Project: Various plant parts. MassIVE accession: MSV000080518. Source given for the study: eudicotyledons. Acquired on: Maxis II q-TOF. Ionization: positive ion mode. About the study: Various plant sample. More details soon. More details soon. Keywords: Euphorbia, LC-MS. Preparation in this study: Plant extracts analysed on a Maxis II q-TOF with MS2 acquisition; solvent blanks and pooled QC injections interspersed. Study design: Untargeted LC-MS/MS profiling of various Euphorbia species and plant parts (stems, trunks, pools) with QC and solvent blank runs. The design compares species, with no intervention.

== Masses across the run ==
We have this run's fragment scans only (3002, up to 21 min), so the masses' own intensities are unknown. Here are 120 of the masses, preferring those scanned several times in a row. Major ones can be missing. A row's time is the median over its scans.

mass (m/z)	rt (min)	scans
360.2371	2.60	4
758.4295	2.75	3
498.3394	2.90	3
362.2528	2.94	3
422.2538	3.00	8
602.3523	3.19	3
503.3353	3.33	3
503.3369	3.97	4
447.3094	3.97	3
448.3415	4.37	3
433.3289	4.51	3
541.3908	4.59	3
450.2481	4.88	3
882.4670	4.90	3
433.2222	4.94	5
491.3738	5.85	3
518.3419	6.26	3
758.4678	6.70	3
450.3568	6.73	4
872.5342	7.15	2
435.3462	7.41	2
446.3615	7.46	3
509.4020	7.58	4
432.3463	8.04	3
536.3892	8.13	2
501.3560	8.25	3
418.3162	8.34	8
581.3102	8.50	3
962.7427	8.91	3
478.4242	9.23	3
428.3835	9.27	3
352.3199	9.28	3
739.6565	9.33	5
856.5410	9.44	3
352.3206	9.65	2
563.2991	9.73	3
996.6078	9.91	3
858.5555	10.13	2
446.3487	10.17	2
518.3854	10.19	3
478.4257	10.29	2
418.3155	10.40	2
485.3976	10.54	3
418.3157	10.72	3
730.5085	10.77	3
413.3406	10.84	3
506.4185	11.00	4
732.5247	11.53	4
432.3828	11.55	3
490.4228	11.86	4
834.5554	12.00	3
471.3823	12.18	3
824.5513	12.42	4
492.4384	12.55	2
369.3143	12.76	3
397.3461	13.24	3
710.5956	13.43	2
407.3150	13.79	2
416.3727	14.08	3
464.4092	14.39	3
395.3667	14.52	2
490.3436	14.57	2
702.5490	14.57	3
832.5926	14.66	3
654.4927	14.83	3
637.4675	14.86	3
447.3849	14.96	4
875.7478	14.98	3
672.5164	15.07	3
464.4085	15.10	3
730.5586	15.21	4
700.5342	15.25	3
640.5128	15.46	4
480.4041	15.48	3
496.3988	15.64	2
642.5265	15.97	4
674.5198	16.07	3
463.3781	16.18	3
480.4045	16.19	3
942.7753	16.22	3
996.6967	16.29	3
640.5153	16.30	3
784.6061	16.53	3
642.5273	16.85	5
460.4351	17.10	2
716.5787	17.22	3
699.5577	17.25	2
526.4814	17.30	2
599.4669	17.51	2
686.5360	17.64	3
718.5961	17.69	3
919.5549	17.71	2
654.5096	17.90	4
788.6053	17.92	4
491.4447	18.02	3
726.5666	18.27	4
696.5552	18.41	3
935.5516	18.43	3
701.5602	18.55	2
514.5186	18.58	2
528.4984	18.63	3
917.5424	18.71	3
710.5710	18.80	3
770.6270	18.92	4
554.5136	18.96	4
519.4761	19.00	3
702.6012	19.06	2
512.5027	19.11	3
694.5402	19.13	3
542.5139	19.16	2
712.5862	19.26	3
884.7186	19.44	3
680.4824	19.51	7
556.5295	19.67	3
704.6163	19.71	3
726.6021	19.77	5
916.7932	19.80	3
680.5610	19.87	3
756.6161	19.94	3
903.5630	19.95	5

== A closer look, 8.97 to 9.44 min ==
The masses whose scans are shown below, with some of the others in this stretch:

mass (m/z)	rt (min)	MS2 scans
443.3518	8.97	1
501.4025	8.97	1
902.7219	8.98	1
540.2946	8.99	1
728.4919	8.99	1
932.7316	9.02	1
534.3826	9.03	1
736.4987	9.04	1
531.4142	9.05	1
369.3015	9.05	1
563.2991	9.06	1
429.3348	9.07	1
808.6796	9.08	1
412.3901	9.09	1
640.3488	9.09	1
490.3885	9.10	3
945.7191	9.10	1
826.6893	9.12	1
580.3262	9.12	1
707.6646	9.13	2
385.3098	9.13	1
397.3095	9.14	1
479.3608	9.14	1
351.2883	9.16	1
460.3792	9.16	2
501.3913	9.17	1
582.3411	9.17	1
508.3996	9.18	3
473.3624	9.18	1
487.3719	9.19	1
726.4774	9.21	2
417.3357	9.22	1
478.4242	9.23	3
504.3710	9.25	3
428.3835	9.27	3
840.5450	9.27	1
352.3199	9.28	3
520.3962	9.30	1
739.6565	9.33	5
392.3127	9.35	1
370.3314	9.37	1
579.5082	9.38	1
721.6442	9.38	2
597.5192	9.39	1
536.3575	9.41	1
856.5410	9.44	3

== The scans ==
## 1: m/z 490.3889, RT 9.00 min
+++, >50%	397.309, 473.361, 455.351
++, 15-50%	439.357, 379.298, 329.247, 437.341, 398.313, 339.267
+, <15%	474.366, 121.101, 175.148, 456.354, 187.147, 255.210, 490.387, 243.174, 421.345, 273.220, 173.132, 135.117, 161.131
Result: Ion formula probably C30H52NO4+.
Fragment ions:
  173.132 C13H17+
  187.147 C14H19+
  243.174 C17H23O+
  255.210 C19H27+
  273.220 C19H29O+
  329.247 C22H33O2+ loss of C8H19NO2
  379.298 C27H39O+
  397.309 C27H41O2+
  437.341 C30H45O2+ loss of 2 H2O + NH3
  455.351 C30H47O3+ loss of H2O + NH3
  473.361 C30H49O4+ loss of NH3
  490.387 C30H52NO4+ precursor

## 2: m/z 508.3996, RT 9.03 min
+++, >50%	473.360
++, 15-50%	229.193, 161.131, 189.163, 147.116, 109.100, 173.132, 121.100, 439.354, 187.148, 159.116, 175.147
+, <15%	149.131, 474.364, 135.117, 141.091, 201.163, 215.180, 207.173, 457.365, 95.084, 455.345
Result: Ion C30H54NO5+, likely [M+NH4]+ of C30H50O5; structure open.
Fragment ions:
  95.084 C7H11+
  109.100 C8H13+
  141.091 C8H13O2+
  173.132 C13H17+
  187.148 C14H19+
  189.163 C14H21+
  201.163 C15H21+
  207.173 C14H23O+
  215.180 C16H23+
  229.193 C17H25+
  473.360 C30H49O4+ loss of H2O + NH3

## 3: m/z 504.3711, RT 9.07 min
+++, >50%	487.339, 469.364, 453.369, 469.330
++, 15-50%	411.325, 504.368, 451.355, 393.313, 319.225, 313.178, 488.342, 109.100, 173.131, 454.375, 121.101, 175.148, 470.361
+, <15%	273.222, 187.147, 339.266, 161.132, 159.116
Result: Ion formula probably C30H50NO5+. This scan alone may not settle the call.
Fragment ions:
  109.100 C8H13+
  173.131 C13H17+
  187.147 C14H19+
  273.222 C19H29O+
  319.225 C20H31O3+ loss of C10H19NO2
  339.266 C24H35O+ loss of C6H15NO4
  393.313 C28H41O+
  411.325 C28H43O2+ loss of C2H7NO3
  469.330 C30H45O4+ loss of H2O + NH3
  487.339 C30H47O5+ loss of NH3
  504.368 C30H50NO5+ precursor
Candidates for C30H46O5 [M+NH4]+, with the chance of each:
  Quillaic acid, CC1(C)CCC2(C(=O)O)C(O)CC3(C)C(=CCC4C5(C)CCC(O)C(C)(C=O)C5CCC43C)C2C1 (0.07)
  CC1(C(=O)O)CCC2(C)C(=O)CC3(C)C(=CCC4C5(C)CCC(O)C(C)(CO)C5CCC43C)C2C1 (0.03)
  not listed (0.90)

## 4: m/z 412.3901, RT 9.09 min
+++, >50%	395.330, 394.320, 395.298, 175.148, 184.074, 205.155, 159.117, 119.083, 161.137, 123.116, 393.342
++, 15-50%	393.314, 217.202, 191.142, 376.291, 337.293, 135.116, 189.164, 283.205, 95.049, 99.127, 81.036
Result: No confident match or formula.

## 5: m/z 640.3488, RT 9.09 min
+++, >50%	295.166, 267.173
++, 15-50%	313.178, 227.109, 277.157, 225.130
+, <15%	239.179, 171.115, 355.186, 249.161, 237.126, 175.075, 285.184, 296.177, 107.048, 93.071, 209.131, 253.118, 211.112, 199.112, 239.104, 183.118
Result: Low-mass fragments fit 93.071 C7H9+. Candidate ion formulas, none certain: C33H54NO9S+, score 0.13.

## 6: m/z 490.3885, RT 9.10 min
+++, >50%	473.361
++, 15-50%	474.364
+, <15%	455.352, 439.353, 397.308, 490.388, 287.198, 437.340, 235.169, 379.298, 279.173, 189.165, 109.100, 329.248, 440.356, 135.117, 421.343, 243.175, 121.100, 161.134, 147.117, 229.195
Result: Composition C30H52NO4+; not identified further. Class: Prenol lipids.
Fragment ions:
  235.169 C15H23O2+
  287.198 C19H27O2+
  379.298 C27H39O+
  397.308 C27H41O2+
  437.340 C30H45O2+ loss of 2 H2O + NH3
  455.352 C30H47O3+ loss of H2O + NH3
  473.361 C30H49O4+ loss of NH3
  490.388 C30H52NO4+ precursor

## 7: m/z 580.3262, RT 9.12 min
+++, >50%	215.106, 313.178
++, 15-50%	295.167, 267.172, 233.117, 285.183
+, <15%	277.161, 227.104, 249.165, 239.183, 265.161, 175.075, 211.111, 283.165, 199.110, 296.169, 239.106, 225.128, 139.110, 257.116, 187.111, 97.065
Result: Ion C34H46NO7+, likely [M+NH4]+ of C34H42O7; structure open. Class: Prenol lipids.
Fragment ions:
  97.065 C6H9O+
  139.110 C9H15O+
  175.075 C11H11O2+
  187.111 C13H15O+
  199.110 C14H15O+
  211.111 C15H15O+
  215.106 C14H15O2+
  225.128 C16H17O+
  227.104 C15H15O2+
  233.117 C14H17O3+
  239.106 C16H15O2+
  249.165 C19H21+
  257.116 C16H17O3+
  265.161 C12H25O6+
  267.172 C19H23O+
  283.165 C19H23O2+
  285.183 C19H25O2+
  295.167 C20H23O2+
  313.178 C20H25O3+

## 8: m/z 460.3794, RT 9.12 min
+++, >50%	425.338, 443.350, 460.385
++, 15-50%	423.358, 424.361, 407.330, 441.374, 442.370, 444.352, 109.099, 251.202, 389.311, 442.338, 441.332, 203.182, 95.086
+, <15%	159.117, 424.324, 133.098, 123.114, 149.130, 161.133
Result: Neutral losses: NH3 to 443.350, H2O to 442.370, H2O + NH3 to 425.338, 2 H2O to 424.361. Low-mass fragments fit 95.086 C7H11+.

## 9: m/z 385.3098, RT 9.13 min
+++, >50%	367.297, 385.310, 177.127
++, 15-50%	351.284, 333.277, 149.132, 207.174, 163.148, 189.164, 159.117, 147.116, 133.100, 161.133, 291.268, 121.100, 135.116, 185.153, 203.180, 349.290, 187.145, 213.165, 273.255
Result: Composition C26H41O2+; not identified further.
Fragment ions:
  177.127 C12H17O+
  185.153 C11H21O2+
  189.164 C14H21+ loss of C12H20O2
  203.180 C15H23+ loss of C11H18O2
  207.174 C14H23O+ loss of C12H18O
  213.165 C16H21+ loss of C10H20O2
  273.255 C20H33+ loss of C6H8O2
  291.268 C20H35O+ loss of C6H6O
  333.277 C22H37O2+ loss of C4H4
  349.290 C26H37+ loss of 2 H2O
  367.297 C26H39O+ loss of H2O
  385.310 C26H41O2+ precursor

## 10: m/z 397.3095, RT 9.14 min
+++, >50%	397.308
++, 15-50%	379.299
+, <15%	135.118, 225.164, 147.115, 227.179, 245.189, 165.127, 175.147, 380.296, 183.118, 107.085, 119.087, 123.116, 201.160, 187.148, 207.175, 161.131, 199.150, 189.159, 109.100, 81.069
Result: Ion formula probably C27H41O2+.
Fragment ions:
  81.069 C6H9+
  107.085 C8H11+
  109.100 C8H13+
  119.087 C9H11+
  165.127 C11H17O+
  183.118 C14H15+
  187.148 C14H19+
  207.175 C14H23O+ loss of C13H18O
  225.164 C17H21+ loss of C10H20O2
  227.179 C17H23+ loss of C10H18O2
  245.189 C17H25O+ loss of C10H16O
  379.299 C27H39O+ loss of H2O
  397.308 C27H41O2+ precursor

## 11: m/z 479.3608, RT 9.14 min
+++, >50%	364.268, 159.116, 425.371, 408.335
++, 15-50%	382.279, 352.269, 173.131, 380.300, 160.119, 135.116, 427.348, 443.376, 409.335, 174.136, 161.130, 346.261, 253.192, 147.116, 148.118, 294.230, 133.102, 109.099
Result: Unknown.

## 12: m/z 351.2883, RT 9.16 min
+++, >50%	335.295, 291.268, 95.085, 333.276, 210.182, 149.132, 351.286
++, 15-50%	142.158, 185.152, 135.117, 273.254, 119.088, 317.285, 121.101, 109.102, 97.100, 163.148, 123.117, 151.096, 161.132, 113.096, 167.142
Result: Ion formula probably C22H39O3+.
Fragment ions:
  95.085 C7H11+
  97.100 C7H13+
  109.102 C8H13+
  113.096 C7H13O+
  167.142 C11H19O+ loss of C11H20O2
  185.152 C11H21O2+ loss of C11H18O
  273.254 C20H33+ loss of C2H6O3
  291.268 C20H35O+ loss of C2H4O2
  333.276 C22H37O2+ loss of H2O
  351.286 C22H39O3+ precursor

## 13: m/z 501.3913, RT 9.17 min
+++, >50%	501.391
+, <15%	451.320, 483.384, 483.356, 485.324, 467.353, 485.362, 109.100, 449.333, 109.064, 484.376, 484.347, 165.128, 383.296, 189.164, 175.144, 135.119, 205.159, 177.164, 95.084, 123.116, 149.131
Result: Unknown.

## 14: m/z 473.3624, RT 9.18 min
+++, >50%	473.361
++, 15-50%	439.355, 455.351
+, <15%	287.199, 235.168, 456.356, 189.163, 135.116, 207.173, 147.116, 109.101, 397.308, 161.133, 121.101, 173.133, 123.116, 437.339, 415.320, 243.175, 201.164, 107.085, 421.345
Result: Composition C30H49O4+; not identified further. Class: Prenol lipids.
Fragment ions:
  107.085 C8H11+
  109.101 C8H13+
  173.133 C13H17+
  189.163 C14H21+
  201.164 C15H21+
  207.173 C14H23O+
  235.168 C15H23O2+
  243.175 C17H23O+
  287.199 C19H27O2+ loss of C11H22O2
  397.308 C27H41O2+ loss of C3H8O2
  415.320 C27H43O3+ loss of C3H6O
  437.339 C30H45O2+ loss of 2 H2O
  455.351 C30H47O3+ loss of H2O
  473.361 C30H49O4+ precursor

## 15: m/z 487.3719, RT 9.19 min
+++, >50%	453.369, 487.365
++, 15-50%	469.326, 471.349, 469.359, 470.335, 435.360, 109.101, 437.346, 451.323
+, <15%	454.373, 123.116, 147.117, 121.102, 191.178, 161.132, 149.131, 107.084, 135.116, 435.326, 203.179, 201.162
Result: Neutral losses: H2O to 469.359.

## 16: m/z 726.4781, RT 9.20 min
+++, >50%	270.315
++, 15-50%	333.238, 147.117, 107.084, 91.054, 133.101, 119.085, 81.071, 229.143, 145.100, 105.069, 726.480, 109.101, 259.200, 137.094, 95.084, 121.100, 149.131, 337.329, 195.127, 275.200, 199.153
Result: Ion formula probably C39H68NO11+.
Fragment ions:
  81.071 C6H9+
  91.054 C7H7+
  95.084 C7H11+
  105.069 C8H9+
  107.084 C8H11+
  109.101 C8H13+
  119.085 C9H11+
  145.100 C11H13+
  229.143 C12H21O4+
  270.315 C18H40N+
  275.200 C18H27O2+
  333.238 C21H33O3+
  726.480 C39H68NO11+ precursor

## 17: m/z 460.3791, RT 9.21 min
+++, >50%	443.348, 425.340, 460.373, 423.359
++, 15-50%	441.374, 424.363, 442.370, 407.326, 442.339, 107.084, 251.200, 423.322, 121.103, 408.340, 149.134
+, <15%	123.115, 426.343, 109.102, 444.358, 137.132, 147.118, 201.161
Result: Composition C29H50NO3+; not identified further. This scan alone may not settle the call.
Fragment ions:
  107.084 C8H11+
  109.102 C8H13+
  137.132 C10H17+
  251.200 C16H27O2+
  407.326 C29H43O+ loss of 2 H2O + NH3
  425.340 C29H45O2+ loss of H2O + NH3
  442.370 C29H48NO2+ loss of H2O
  443.348 C29H47O3+ loss of NH3
  460.373 C29H50NO3+ precursor

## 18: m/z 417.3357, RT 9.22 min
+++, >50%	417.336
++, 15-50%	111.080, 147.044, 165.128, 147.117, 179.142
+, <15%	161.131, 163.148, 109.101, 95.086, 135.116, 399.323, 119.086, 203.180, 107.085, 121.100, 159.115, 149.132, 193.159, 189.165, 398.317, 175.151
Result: Composition C27H45O3+; not identified further.
Fragment ions:
  95.086 C7H11+
  107.085 C8H11+
  109.101 C8H13+
  111.080 C7H11O+
  119.086 C9H11+
  147.044 C9H7O2+
  165.128 C11H17O+
  179.142 C12H19O+
  189.165 C14H21+
  193.159 C13H21O+
  203.180 C15H23+
  399.323 C27H43O2+ loss of H2O
  417.336 C27H45O3+ precursor

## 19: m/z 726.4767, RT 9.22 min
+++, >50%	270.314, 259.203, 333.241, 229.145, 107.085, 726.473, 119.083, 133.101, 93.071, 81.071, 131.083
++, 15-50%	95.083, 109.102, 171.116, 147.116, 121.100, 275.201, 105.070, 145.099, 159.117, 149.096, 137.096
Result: Composition C39H68NO11+; not identified further.
Fragment ions:
  81.071 C6H9+
  93.071 C7H9+
  105.070 C8H9+
  107.085 C8H11+
  109.102 C8H13+
  137.096 C9H13O+
  149.096 C10H13O+
  171.116 C13H15+
  259.203 C18H27O+
  270.314 C18H40N+
  275.201 C18H27O2+
  333.241 C21H33O3+
  726.473 C39H68NO11+ precursor

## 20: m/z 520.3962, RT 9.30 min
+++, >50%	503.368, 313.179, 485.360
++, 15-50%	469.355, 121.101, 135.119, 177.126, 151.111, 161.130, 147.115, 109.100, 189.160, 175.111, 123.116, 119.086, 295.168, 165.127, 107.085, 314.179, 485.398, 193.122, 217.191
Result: Ion formula probably C31H54NO5+. This scan alone may not settle the call.
Fragment ions:
  107.085 C8H11+
  109.100 C8H13+
  119.086 C9H11+
  151.111 C10H15O+
  165.127 C11H17O+
  175.111 C12H15O+
  177.126 C12H17O+
  193.122 C12H17O2+
  485.360 C31H49O4+ loss of H2O + NH3
  503.368 C31H51O5+ loss of NH3

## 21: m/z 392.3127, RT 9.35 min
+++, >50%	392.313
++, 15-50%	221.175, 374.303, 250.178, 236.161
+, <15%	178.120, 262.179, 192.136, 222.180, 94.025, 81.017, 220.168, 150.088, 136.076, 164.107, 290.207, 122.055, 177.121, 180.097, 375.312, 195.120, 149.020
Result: Ion C22H43NNaO3+, likely [M+Na]+ of C22H43NO3; structure open. Another ion of the same compound would help confirm this.
Fragment ions:
  94.025 C3H5NNaO+
  136.076 C8H10NO+
  150.088 C7H13NNaO+
  164.107 C10H14NO+
  178.120 C9H17NNaO+
  220.168 C12H23NNaO+ loss of C10H20O2
  236.161 C12H23NNaO2+ loss of C10H20O
  250.178 C13H25NNaO2+ loss of C9H18O
  262.179 C14H25NNaO2+ loss of C8H18O
  290.207 C16H29NNaO2+ loss of C6H14O
  374.303 C22H41NNaO2+ loss of H2O
  392.313 C22H43NNaO3+ precursor

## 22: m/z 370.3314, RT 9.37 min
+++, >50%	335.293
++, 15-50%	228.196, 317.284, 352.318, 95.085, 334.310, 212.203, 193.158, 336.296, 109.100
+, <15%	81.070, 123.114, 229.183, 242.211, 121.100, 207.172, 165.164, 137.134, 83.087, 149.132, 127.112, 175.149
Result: Appears at about the same time as scan 21, and the two masses fit one molecule, C22H43NO3, as [M+Na]+ there and [M+H]+ here. The ion is then C22H44NO3+.
Fragment ions:
  81.070 C6H9+
  83.087 C6H11+
  95.085 C7H11+
  109.100 C8H13+
  127.112 C8H15O+
  137.134 C10H17+
  165.164 C12H21+
  193.158 C13H21O+
  228.196 C13H26NO2+ loss of C9H18O
  242.211 C14H28NO2+ loss of C8H16O
  317.284 C22H37O+ loss of 2 H2O + NH3
  334.310 C22H40NO+ loss of 2 H2O
  335.293 C22H39O2+ loss of H2O + NH3
  352.318 C22H42NO2+ loss of H2O

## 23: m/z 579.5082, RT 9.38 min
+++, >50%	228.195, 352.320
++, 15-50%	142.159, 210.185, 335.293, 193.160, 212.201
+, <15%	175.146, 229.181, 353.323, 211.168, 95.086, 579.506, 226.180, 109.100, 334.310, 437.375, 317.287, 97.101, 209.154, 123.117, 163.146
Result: Ion formula probably C35H67N2O4+.
Fragment ions:
  95.086 C7H11+
  109.100 C8H13+
  142.159 C9H20N+
  193.160 C13H21O+
  210.185 C13H24NO+
  211.168 C13H23O2+
  212.201 C13H26NO+
  226.180 C13H24NO2+
  228.195 C13H26NO2+
  229.181 C13H25O3+
  334.310 C22H40NO+
  352.320 C22H42NO2+
  579.506 C35H67N2O4+ precursor

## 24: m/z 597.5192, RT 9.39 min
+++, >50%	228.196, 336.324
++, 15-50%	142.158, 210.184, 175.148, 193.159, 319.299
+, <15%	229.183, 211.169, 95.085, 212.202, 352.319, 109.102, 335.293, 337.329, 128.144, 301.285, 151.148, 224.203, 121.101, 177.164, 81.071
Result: Low-mass fragments fit 142.158 C9H20N+, 109.102 C8H13+. Candidate ion formulas, none certain: C35H69N2O5+, score 0.27.

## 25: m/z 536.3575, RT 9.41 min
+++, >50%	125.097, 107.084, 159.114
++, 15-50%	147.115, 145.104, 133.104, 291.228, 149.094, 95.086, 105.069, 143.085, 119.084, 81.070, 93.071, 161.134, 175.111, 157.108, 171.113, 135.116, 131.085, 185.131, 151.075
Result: Ion formula probably C30H50NO7+.
Fragment ions:
  81.070 C6H9+
  93.071 C7H9+
  95.086 C7H11+
  105.069 C8H9+
  107.084 C8H11+
  119.084 C9H11+
  125.097 C8H13O+
  131.085 C10H11+
  143.085 C11H11+
  151.075 C9H11O2+
  175.111 C12H15O+
  185.131 C14H17+
  291.228 C19H31O2+

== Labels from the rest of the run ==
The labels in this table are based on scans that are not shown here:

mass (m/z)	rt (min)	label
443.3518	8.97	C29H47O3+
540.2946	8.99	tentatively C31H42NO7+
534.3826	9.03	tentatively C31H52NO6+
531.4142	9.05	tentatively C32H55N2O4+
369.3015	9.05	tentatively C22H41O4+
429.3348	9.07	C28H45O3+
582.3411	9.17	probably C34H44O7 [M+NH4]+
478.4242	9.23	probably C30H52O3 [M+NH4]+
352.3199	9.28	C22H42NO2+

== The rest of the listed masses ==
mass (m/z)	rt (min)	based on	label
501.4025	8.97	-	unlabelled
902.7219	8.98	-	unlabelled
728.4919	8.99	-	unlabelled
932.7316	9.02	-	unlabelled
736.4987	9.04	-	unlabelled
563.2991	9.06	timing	probably [M+H]+ of the molecule that gives 580.3262 (C34H42O7)
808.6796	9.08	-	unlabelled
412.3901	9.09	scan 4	unlabelled
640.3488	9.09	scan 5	unlabelled
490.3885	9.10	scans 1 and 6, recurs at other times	tentatively C30H52NO4+ (perhaps background, or a peak's tail)
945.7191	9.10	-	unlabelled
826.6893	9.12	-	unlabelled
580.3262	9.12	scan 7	probably C34H42O7 [M+NH4]+
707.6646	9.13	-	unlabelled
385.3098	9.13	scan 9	C26H41O2+
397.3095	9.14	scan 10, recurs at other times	tentatively C27H41O2+ (perhaps background, or a peak's tail)
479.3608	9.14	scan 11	unlabelled
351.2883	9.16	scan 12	tentatively C22H39O3+
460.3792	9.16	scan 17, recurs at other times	probably C29H50NO3+ (perhaps background, or a peak's tail)
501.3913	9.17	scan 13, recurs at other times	unlabelled (perhaps background, or a peak's tail)
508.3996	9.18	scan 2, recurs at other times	probably C30H50O5 [M+NH4]+ (perhaps background, or a peak's tail)
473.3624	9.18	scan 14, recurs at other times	C30H49O4+ (perhaps background, or a peak's tail)
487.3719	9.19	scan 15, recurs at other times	unlabelled (perhaps background, or a peak's tail)
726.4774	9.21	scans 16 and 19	tentatively C39H68NO11+
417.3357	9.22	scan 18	C27H45O3+
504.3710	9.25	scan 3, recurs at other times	tentatively C30H50NO5+ (perhaps background, or a peak's tail)
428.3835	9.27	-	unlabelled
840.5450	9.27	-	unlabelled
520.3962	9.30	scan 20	tentatively C31H54NO5+
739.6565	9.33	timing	probably [2M+H]+ of the molecule that gives 370.3314 (C22H43NO3)
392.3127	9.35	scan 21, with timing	probably [M+Na]+ of the molecule that gives 370.3314 (C22H43NO3)
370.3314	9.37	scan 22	probably C22H43NO3 [M+H]+
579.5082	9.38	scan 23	tentatively C35H67N2O4+
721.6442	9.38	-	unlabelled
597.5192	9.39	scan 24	unlabelled
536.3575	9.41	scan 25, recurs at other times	tentatively C30H50NO7+ (perhaps background, or a peak's tail)
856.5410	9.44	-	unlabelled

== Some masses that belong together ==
- At 9.12 min, 2 masses probably come from one molecule, C34H42O7: 580.3262 [M+NH4]+ and 563.2991 [M+H]+.
- At 9.37 min, 3 masses probably come from one molecule, C22H43NO3: 370.3314 [M+H]+, 392.3127 [M+Na]+ and 739.6565 [2M+H]+.